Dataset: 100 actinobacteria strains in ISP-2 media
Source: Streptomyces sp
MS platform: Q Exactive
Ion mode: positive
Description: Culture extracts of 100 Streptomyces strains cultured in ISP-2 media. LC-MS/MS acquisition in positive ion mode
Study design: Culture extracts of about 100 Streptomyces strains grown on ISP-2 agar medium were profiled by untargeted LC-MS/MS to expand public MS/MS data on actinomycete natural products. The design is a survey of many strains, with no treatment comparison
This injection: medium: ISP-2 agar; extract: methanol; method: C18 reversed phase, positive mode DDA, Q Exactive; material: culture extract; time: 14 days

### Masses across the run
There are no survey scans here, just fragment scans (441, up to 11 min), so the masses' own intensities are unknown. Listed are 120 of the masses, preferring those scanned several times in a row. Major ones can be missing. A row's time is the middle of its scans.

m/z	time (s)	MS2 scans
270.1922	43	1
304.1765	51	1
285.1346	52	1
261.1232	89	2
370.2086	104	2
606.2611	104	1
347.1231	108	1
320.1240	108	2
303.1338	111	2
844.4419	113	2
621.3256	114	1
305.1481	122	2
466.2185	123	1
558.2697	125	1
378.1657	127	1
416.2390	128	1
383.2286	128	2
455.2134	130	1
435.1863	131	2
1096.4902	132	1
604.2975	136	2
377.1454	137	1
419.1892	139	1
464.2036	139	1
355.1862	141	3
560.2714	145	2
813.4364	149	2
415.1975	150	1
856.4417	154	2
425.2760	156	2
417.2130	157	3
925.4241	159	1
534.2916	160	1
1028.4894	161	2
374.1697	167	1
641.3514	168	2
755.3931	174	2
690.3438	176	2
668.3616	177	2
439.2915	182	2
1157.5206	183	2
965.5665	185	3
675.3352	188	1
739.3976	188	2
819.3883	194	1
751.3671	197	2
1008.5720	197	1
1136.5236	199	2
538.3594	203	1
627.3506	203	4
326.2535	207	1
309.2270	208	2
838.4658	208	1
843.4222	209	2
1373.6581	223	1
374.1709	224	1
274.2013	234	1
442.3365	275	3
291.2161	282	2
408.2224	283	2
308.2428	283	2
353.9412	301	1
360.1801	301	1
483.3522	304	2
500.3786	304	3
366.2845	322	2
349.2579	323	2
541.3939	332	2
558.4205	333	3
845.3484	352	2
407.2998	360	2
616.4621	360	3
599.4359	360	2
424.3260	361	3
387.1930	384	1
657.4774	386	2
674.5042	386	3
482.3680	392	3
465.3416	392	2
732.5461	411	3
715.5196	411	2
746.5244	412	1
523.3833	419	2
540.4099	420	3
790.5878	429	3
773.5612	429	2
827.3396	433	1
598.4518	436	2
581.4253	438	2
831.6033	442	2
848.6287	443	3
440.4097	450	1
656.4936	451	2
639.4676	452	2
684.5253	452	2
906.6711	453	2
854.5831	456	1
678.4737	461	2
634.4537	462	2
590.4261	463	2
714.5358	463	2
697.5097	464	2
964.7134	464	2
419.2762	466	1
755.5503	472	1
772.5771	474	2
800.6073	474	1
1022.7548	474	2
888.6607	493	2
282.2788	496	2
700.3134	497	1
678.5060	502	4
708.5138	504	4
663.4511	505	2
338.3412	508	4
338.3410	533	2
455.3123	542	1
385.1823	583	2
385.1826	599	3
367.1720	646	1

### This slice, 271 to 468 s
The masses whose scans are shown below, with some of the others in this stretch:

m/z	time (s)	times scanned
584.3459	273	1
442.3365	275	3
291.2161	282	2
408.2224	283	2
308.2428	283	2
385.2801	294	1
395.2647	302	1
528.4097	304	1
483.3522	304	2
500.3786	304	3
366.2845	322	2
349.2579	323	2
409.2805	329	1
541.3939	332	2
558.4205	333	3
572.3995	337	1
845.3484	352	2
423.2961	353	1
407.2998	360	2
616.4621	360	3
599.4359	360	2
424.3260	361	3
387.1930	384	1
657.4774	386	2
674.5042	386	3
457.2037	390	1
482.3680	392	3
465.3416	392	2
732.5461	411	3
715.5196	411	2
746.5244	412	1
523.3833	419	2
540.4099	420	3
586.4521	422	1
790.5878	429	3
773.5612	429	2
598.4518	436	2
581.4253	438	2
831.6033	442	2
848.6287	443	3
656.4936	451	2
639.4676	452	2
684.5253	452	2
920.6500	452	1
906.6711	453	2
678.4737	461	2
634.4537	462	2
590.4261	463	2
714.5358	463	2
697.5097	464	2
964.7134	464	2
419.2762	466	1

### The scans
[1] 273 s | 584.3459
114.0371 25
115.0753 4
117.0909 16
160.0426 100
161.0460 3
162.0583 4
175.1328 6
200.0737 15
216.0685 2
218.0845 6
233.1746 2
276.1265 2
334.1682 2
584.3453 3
Tentative formulas, best first: C27H54NO10S+ 0.12.

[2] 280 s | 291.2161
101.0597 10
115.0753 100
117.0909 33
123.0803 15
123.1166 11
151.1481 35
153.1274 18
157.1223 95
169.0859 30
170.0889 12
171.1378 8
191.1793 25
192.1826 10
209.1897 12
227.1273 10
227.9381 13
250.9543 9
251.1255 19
Ion C15H31O5+, likely [M+H]+ of C15H30O5; structure open. Confidence 0.91.
Assigned peaks:
- m/z 101.0597 C5H9O2+
- m/z 115.0753 C6H11O2+
- m/z 117.0909 C6H13O2+
- m/z 123.0803 C8H11O+
- m/z 123.1166 C9H15+
- m/z 151.1481 C11H19+
- m/z 153.1274 C10H17O+
- m/z 157.1223 C9H17O2+
- m/z 171.1378 C10H19O2+
- m/z 191.1793 C14H23+
- m/z 209.1897 C14H25O+

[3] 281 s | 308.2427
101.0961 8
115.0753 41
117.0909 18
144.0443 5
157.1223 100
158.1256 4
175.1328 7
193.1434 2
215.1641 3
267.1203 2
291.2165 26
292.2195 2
Elutes with scan 2, and the two masses fit one molecule, C15H30O5, as [M+H]+ there and [M+NH4]+ here. So this ion is probably C15H34NO5+.
Assigned peaks:
- m/z 101.0961 C6H13O+
- m/z 115.0753 C6H11O2+
- m/z 117.0909 C6H13O2+
- m/z 157.1223 C9H17O2+
- m/z 175.1328 C9H19O3+
- m/z 291.2165 C15H31O5+ (NH3 lost)

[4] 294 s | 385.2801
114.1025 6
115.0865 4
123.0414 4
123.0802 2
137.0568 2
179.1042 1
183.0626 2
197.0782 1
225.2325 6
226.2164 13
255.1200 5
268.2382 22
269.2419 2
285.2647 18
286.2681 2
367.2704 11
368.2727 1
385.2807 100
Mass differences fit H2O to 367.2704. By mass alone: 115.0865 C5H11N2O+, 114.1025 C5H12N3+. Tentative formulas, best first: C19H37N4O4+ 0.26.

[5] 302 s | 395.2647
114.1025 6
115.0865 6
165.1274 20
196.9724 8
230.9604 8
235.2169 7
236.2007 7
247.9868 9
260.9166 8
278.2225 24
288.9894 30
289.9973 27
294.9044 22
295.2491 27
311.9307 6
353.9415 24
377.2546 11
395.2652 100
Ion formula C20H35N4O4+; adduct and structure open. This scan alone may not settle the call.

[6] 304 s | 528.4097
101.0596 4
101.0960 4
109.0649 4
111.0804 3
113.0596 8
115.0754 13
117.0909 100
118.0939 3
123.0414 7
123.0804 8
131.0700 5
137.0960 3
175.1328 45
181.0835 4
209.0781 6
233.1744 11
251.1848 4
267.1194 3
Ion C26H58NO9+, likely [M+NH4]+ of C26H54O9; structure open. Confidence 0.83.
Candidates for C26H54O9 [M+NH4]+, with the chance of each:
- CCOCC(C)OCC(C)OCC(C)OCC(C)OCC(C)OCC(C)OCC(C)OCC(C)O (0.24)
- CCOC(C)COC(C)COC(C)COC(C)COC(C)COC(C)COC(C)COC(C)CO (0.15)
- none of these (0.61)
Assigned peaks:
- m/z 101.0596 C5H9O2+
- m/z 101.0960 C6H13O+
- m/z 113.0596 C6H9O2+
- m/z 115.0754 C6H11O2+
- m/z 117.0909 C6H13O2+
- m/z 123.0804 C8H11O+
- m/z 131.0700 C6H11O3+
- m/z 175.1328 C9H19O3+
- m/z 233.1744 C12H25O4+
- m/z 251.1848 C12H27O5+

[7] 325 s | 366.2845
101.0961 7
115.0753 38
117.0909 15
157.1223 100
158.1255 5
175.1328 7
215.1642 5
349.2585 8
Ion C18H40NO6+, likely [M+NH4]+ of C18H36O6; structure open. Confidence 0.99.
Candidates for C18H36O6 [M+NH4]+, with the chance of each:
- 1,5,9,13,17,21-hexaoxacyclotetracosane, C1COCCCOCCCOCCCOCCCOCCCOC1 (0.08)
- CC1COC(C)COC(C)COC(C)COC(C)COC(C)CO1 (0.08)
- none of these (0.84)
Assigned peaks:
- m/z 101.0961 C6H13O+
- m/z 115.0753 C6H11O2+
- m/z 117.0909 C6H13O2+
- m/z 157.1223 C9H17O2+
- m/z 175.1328 C9H19O3+
- m/z 349.2585 C18H37O6+ (NH3 lost)

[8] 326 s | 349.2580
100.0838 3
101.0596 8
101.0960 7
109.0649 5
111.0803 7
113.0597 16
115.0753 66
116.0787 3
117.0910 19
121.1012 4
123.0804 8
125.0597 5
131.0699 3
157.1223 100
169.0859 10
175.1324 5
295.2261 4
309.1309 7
Elutes with scan 7, and together they fit one molecule, C18H36O6, as [M+NH4]+ there and [M+H]+ here. So this ion is probably C18H37O6+.
Assigned peaks:
- m/z 101.0596 C5H9O2+
- m/z 101.0960 C6H13O+
- m/z 109.0649 C7H9O+
- m/z 111.0803 C7H11O+
- m/z 113.0597 C6H9O2+
- m/z 115.0753 C6H11O2+
- m/z 117.0910 C6H13O2+
- m/z 121.1012 C9H13+
- m/z 123.0804 C8H11O+
- m/z 125.0597 C7H9O2+
- m/z 157.1223 C9H17O2+
- m/z 169.0859 C9H13O3+
- m/z 175.1324 C9H19O3+

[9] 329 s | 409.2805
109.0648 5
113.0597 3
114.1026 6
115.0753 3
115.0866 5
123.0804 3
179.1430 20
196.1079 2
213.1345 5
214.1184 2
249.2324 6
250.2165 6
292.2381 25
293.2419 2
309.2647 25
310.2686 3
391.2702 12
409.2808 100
Ion C21H37N4O4+, likely [M+H]+ of C21H36N4O4; structure open. Confidence 0.96.
Assigned peaks:
- m/z 109.0648 C7H9O+
- m/z 113.0597 C6H9O2+
- m/z 114.1026 C5H12N3+
- m/z 115.0753 C6H11O2+
- m/z 115.0866 C5H11N2O+
- m/z 123.0804 C8H11O+
- m/z 179.1430 C12H19O+
- m/z 196.1079 C9H14N3O2+
- m/z 213.1345 C9H17N4O2+
- m/z 214.1184 C9H16N3O3+
- m/z 249.2324 C16H29N2+
- m/z 250.2165 C16H28NO+
- m/z 292.2381 C17H30N3O+
- m/z 309.2647 C17H33N4O+
- m/z 391.2702 C21H35N4O3+ (H2O lost)
- m/z 409.2808 precursor

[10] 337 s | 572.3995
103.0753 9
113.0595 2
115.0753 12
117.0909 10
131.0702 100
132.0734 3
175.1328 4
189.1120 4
Ion C27H58NO11+, likely [M+NH4]+ of C27H54O11; structure open. Confidence 0.98.
Candidates for C27H54O11 [M+NH4]+, with the chance of each:
- CC(O)COC(C)COC(C)COC(C)COC(C)COC(C)COC(C)COC(C)COC(C)C(=O)O (in silico) (0.21)
- CC(O)COC(C)COC(C)COC(C)C(=O)OC(C)COC(C)COC(C)COC(C)COC(C)CO (0.06)
- CC(O)COC(C)COC(C)COC(C)COC(C)COC(C)COC(C)COC(C)COCCC(=O)O (0.04)
- none of these (0.69)
Assigned peaks:
- m/z 103.0753 C5H11O2+
- m/z 115.0753 C6H11O2+
- m/z 117.0909 C6H13O2+
- m/z 131.0702 C6H11O3+
- m/z 175.1328 C9H19O3+
- m/z 189.1120 C9H17O4+

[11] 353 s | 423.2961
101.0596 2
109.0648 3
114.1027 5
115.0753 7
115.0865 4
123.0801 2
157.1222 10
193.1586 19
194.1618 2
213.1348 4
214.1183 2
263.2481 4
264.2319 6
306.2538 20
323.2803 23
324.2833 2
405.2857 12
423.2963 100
Ion formula probably C22H39N4O4+. Confidence 0.54.
Assigned peaks:
- m/z 101.0596 C5H9O2+
- m/z 109.0648 C7H9O+
- m/z 114.1027 C5H12N3+
- m/z 115.0753 C6H11O2+
- m/z 115.0865 C5H11N2O+
- m/z 123.0801 C8H11O+
- m/z 157.1222 C9H17O2+
- m/z 193.1586 C13H21O+
- m/z 213.1348 C9H17N4O2+
- m/z 214.1183 C9H16N3O3+
- m/z 263.2481 C17H31N2+
- m/z 264.2319 C17H30NO+
- m/z 306.2538 C18H32N3O+
- m/z 323.2803 C18H35N4O+
- m/z 405.2857 C22H37N4O3+ (H2O lost)
- m/z 423.2963 precursor

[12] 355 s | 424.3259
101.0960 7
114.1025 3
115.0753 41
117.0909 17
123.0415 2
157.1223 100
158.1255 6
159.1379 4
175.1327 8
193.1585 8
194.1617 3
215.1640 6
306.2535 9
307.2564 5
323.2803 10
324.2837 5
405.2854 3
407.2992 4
Ion C21H46NO7+, likely [M+NH4]+ of C21H42O7; structure open. Confidence 0.96.
Candidates for C21H42O7 [M+NH4]+, with the chance of each:
- C=CCOCC(C)OCC(C)OCC(C)OCC(C)OCC(C)OCC(C)O (0.46)
- none of these (0.54)
Assigned peaks:
- m/z 101.0960 C6H13O+
- m/z 115.0753 C6H11O2+
- m/z 117.0909 C6H13O2+
- m/z 157.1223 C9H17O2+
- m/z 175.1327 C9H19O3+
- m/z 193.1585 C13H21O+
- m/z 215.1640 C12H23O3+

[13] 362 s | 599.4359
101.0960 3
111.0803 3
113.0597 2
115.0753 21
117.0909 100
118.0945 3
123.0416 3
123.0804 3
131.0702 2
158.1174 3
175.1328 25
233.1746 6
[M+H]+ of C30H62O11: PPG (10), CC(O)COC(C)COC(C)COC(C)COC(C)COC(C)COC(C)COC(C)COC(C)COC(C)CO, or an isomer much like it. Confidence 0.94.
Candidates for C30H62O11 [M+H]+, with the chance of each:
- PPG (10), CC(O)COC(C)COC(C)COC(C)COC(C)COC(C)COC(C)COC(C)COC(C)COC(C)CO (0.49)
- CC(O)COC(C)COC(C)COC(C)COC(C)COCC(C)OCC(C)OCC(C)OCC(C)OCC(C)O (0.09)
- none of these (0.42)
Assigned peaks:
- m/z 115.0753 C6H11O2+
- m/z 117.0909 C6H13O2+
- m/z 175.1328 C9H19O3+
- m/z 233.1746 C12H25O4+

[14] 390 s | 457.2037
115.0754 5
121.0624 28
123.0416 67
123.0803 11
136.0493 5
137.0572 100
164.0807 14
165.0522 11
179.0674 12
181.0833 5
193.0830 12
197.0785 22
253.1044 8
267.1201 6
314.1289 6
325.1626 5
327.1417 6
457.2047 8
Ion C20H34NaO10+, likely [M+Na]+ of C20H34O10; structure open. Confidence 0.82.
Assigned peaks:
- m/z 115.0754 C6H11O2+
- m/z 121.0624 C6H10NaO+
- m/z 123.0416 C5H8NaO2+
- m/z 123.0803 C8H11O+
- m/z 137.0572 C6H10NaO2+
- m/z 165.0522 C7H10NaO3+
- m/z 179.0674 C8H12NaO3+
- m/z 181.0833 C8H14NaO3+
- m/z 193.0830 C9H14NaO3+
- m/z 197.0785 C8H14NaO4+
- m/z 253.1044 C11H18NaO5+
- m/z 267.1201 C12H20NaO5+
- m/z 325.1626 C15H26NaO6+
- m/z 327.1417 C14H24NaO7+
- m/z 457.2047 precursor

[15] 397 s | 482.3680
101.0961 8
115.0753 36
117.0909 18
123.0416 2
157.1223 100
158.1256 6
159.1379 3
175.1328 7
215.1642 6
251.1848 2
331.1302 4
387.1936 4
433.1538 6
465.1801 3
Ion C24H52NO8+, likely [M+NH4]+ of C24H48O8; structure open. Confidence 0.97.
Candidates for C24H48O8 [M+NH4]+, with the chance of each:
- C=CCOCC(C)OCC(C)OCC(C)OCC(C)OCC(C)OCC(C)OCC(C)O (in silico) (0.17)
- none of these (0.83)
Assigned peaks:
- m/z 101.0961 C6H13O+
- m/z 115.0753 C6H11O2+
- m/z 117.0909 C6H13O2+
- m/z 157.1223 C9H17O2+
- m/z 175.1328 C9H19O3+
- m/z 215.1642 C12H23O3+

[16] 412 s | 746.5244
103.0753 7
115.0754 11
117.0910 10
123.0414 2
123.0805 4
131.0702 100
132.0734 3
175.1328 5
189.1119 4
Ion C36H76NO14+, likely [M+NH4]+ of C36H72O14; structure open. Confidence 0.74.
Candidates for C36H72O14 [M+NH4]+, with the chance of each:
- CC(O)COC(C)COC(C)COC(C)COC(C)COC(C)COC(C)COC(C)COC(C)COC(C)COC(C)COC(C)C(=O)O (in silico) (0.10)
- CC(O)COC(C)COC(C)COC(C)COC(C)COC(C)COC(C)COC(C)COC(C)COC(C)COC(C)COCCC(=O)O (0.05)
- none of these (0.85)
Assigned peaks:
- m/z 103.0753 C5H11O2+
- m/z 115.0754 C6H11O2+
- m/z 117.0910 C6H13O2+
- m/z 123.0805 C8H11O+
- m/z 131.0702 C6H11O3+
- m/z 175.1328 C9H19O3+

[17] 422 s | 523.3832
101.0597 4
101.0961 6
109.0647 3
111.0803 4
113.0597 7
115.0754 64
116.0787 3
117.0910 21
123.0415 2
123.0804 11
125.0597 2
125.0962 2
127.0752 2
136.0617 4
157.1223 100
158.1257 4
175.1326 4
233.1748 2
Ion formula C27H55O9+; adduct and structure open. This ion alone may not settle the call. Confidence 0.93.
Assigned peaks:
- m/z 101.0961 C6H13O+
- m/z 111.0803 C7H11O+
- m/z 113.0597 C6H9O2+
- m/z 115.0754 C6H11O2+
- m/z 117.0910 C6H13O2+
- m/z 123.0804 C8H11O+
- m/z 157.1223 C9H17O2+

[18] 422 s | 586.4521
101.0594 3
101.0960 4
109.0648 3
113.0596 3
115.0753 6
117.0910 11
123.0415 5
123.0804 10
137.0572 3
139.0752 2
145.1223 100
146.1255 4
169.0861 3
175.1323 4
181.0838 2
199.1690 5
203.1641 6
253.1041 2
Ion formula probably C29H64NO10+. Confidence 0.57.
Assigned peaks:
- m/z 115.0753 C6H11O2+
- m/z 117.0910 C6H13O2+
- m/z 123.0804 C8H11O+
- m/z 145.1223 C8H17O2+
- m/z 175.1323 C9H19O3+
- m/z 199.1690 C12H23O2+
- m/z 203.1641 C11H23O3+

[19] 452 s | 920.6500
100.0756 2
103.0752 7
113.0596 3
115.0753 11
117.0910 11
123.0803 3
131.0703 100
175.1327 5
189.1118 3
Ion formula probably C45H94NO17+. Confidence 0.66.
Candidates for C45H90O17 [M+NH4]+, with the chance of each:
- CC(O)COC(C)COC(C)COC(C)COC(C)COC(C)COC(C)COC(C)COC(C)COC(C)COC(C)COC(C)COC(C)COC(C)COC(C)C(=O)O (in silico) (0.12)
- CC(O)COC(C)COC(C)COC(C)COC(C)COC(C)COC(C)COC(C)COC(C)COC(C)COC(C)COC(C)COC(C)COC(C)COCCC(=O)O (0.05)
- none of these (0.83)
Assigned peaks:
- m/z 103.0752 C5H11O2+
- m/z 115.0753 C6H11O2+
- m/z 117.0910 C6H13O2+
- m/z 131.0703 C6H11O3+
- m/z 175.1327 C9H19O3+

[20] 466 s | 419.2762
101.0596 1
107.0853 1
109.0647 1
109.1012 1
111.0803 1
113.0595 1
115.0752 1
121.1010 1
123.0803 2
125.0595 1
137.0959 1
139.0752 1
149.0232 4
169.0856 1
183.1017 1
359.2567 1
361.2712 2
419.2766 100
Ion C23H40NaO5+, likely [M+Na]+ of C23H40O5; structure open. This ion alone may not settle the call. Confidence 0.76.
Assigned peaks:
- m/z 101.0596 C5H9O2+
- m/z 107.0853 C8H11+
- m/z 109.0647 C7H9O+
- m/z 109.1012 C8H13+
- m/z 111.0803 C7H11O+
- m/z 113.0595 C6H9O2+
- m/z 115.0752 C6H11O2+
- m/z 121.1010 C9H13+
- m/z 123.0803 C8H11O+
- m/z 125.0595 C7H9O2+
- m/z 137.0959 C9H13O+
- m/z 139.0752 C8H11O2+
- m/z 149.0232 C8H5O3+
- m/z 169.0856 C9H13O3+
- m/z 183.1017 C10H15O3+
- m/z 359.2567 C21H36NaO3+ (C2H4O2 lost)
- m/z 361.2712 C21H38NaO3+ (C2H2O2 lost)
- m/z 419.2766 precursor

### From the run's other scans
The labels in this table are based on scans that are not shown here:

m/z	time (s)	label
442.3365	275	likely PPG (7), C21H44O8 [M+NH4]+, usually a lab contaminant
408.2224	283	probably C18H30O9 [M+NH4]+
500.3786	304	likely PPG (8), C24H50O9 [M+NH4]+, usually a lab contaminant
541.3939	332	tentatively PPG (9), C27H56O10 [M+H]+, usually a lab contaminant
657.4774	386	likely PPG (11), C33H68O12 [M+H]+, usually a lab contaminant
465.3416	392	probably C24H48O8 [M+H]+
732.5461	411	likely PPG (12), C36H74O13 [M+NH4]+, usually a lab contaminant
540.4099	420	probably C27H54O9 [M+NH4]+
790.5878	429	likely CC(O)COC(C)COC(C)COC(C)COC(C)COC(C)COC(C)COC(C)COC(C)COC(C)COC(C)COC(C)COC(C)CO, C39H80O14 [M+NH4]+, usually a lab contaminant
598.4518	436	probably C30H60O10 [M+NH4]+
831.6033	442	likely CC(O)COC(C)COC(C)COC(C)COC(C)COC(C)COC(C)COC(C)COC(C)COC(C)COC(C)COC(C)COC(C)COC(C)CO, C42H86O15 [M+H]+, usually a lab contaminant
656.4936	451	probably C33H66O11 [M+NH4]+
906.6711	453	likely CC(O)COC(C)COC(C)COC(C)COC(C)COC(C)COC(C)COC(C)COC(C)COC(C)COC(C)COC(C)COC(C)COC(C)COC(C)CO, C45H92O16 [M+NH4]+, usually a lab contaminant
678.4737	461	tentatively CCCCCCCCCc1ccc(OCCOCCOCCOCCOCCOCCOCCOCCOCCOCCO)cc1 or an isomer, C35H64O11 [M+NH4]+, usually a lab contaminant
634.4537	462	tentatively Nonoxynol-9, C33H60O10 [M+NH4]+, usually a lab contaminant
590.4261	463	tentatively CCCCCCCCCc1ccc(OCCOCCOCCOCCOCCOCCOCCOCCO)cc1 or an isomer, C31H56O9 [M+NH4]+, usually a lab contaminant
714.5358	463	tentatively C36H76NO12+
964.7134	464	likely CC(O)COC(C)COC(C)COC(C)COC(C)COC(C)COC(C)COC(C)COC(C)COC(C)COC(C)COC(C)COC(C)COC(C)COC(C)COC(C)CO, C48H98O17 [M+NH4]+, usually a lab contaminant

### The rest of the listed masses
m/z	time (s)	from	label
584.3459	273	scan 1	not assigned
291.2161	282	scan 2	probably C15H30O5 [M+H]+
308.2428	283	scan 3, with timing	probably [M+NH4]+ of the molecule that gives 291.2161 (C15H30O5)
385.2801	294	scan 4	not assigned
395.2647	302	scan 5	probably C20H35N4O4+
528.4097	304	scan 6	probably C26H54O9 [M+NH4]+
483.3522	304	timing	probably [M+H]+ of the molecule that gives 500.3786 (likely PPG (8)), usually a lab contaminant
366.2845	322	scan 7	probably C18H36O6 [M+NH4]+
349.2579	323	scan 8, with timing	probably [M+H]+ of the molecule that gives 366.2845 (C18H36O6)
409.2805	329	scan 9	probably C21H36N4O4 [M+H]+
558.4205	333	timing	probably [M+NH4]+ of the molecule that gives 541.3939 (tentatively PPG (9)), usually a lab contaminant
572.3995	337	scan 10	probably C27H54O11 [M+NH4]+
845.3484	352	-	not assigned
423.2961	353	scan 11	tentatively C22H39N4O4+
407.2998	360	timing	probably [M+H]+ of the molecule that gives 424.3260 (C21H42O7)
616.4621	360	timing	probably [M+NH4]+ of the molecule that gives 599.4359 (PPG (10) or an isomer), usually a lab contaminant
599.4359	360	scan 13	PPG (10) or an isomer, C30H62O11 [M+H]+, usually a lab contaminant
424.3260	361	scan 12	probably C21H42O7 [M+NH4]+
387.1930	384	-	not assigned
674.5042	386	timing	probably [M+NH4]+ of the molecule that gives 657.4774 (likely PPG (11)), usually a lab contaminant
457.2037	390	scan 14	probably C20H34O10 [M+Na]+
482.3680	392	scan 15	probably C24H48O8 [M+NH4]+
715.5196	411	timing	probably [M+H]+ of the molecule that gives 732.5461 (likely PPG (12)), usually a lab contaminant
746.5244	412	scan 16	probably C36H72O14 [M+NH4]+
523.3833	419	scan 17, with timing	probably [M+H]+ of the molecule that gives 540.4099 (C27H54O9)
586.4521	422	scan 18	tentatively C29H64NO10+
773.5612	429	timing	probably [M+H]+ of the molecule that gives 790.5878 (C39H80O14), usually a lab contaminant
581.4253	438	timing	probably [M+H]+ of the molecule that gives 598.4518 (C30H60O10)
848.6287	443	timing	probably [M+NH4]+ of the molecule that gives 831.6033 (C42H86O15), usually a lab contaminant
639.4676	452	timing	probably [M+H]+ of the molecule that gives 656.4936 (C33H66O11)
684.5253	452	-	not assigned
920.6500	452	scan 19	tentatively C45H94NO17+
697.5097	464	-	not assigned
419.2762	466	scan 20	probably C23H40O5 [M+Na]+

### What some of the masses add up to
- At 282 s, 2 masses probably come from one molecule, C15H30O5: 291.2161 [M+H]+ and 308.2428 [M+NH4]+.
- At 304 s, 2 masses probably come from one molecule, likely PPG (8) (C24H50O9), usually a lab contaminant: 500.3786 [M+NH4]+ and 483.3522 [M+H]+.
- At 322 s, 2 masses probably come from one molecule, C18H36O6: 366.2845 [M+NH4]+ and 349.2579 [M+H]+.
- At 332 s, 2 masses probably come from one molecule, tentatively PPG (9) (C27H56O10), usually a lab contaminant: 541.3939 [M+H]+ and 558.4205 [M+NH4]+.
- At 360 s, 2 masses probably come from one molecule, PPG (10) or an isomer (C30H62O11), usually a lab contaminant: 599.4359 [M+H]+ and 616.4621 [M+NH4]+.
- At 361 s, 2 masses probably come from one molecule, C21H42O7: 424.3260 [M+NH4]+ and 407.2998 [M+H]+.
- At 386 s, 2 masses probably come from one molecule, likely PPG (11) (C33H68O12), usually a lab contaminant: 657.4774 [M+H]+ and 674.5042 [M+NH4]+.
- At 411 s, 2 masses probably come from one molecule, likely PPG (12) (C36H74O13), usually a lab contaminant: 732.5461 [M+NH4]+ and 715.5196 [M+H]+.
- At 420 s, 2 masses probably come from one molecule, C27H54O9: 540.4099 [M+NH4]+ and 523.3833 [M+H]+.
- At 429 s, 2 masses probably come from one molecule, likely CC(O)COC(C)COC(C)COC(C)COC(C)COC(C)COC(C)COC(C)COC(C)COC(C)COC(C)COC(C)COC(C)CO (C39H80O14), usually a lab contaminant: 790.5878 [M+NH4]+ and 773.5612 [M+H]+.
- At 436 s, 2 masses probably come from one molecule, C30H60O10: 598.4518 [M+NH4]+ and 581.4253 [M+H]+.
- At 442 s, 2 masses probably come from one molecule, likely CC(O)COC(C)COC(C)COC(C)COC(C)COC(C)COC(C)COC(C)COC(C)COC(C)COC(C)COC(C)COC(C)COC(C)CO (C42H86O15), usually a lab contaminant: 831.6033 [M+H]+ and 848.6287 [M+NH4]+.
- At 451 s, 2 masses probably come from one molecule, C33H66O11: 656.4936 [M+NH4]+ and 639.4676 [M+H]+.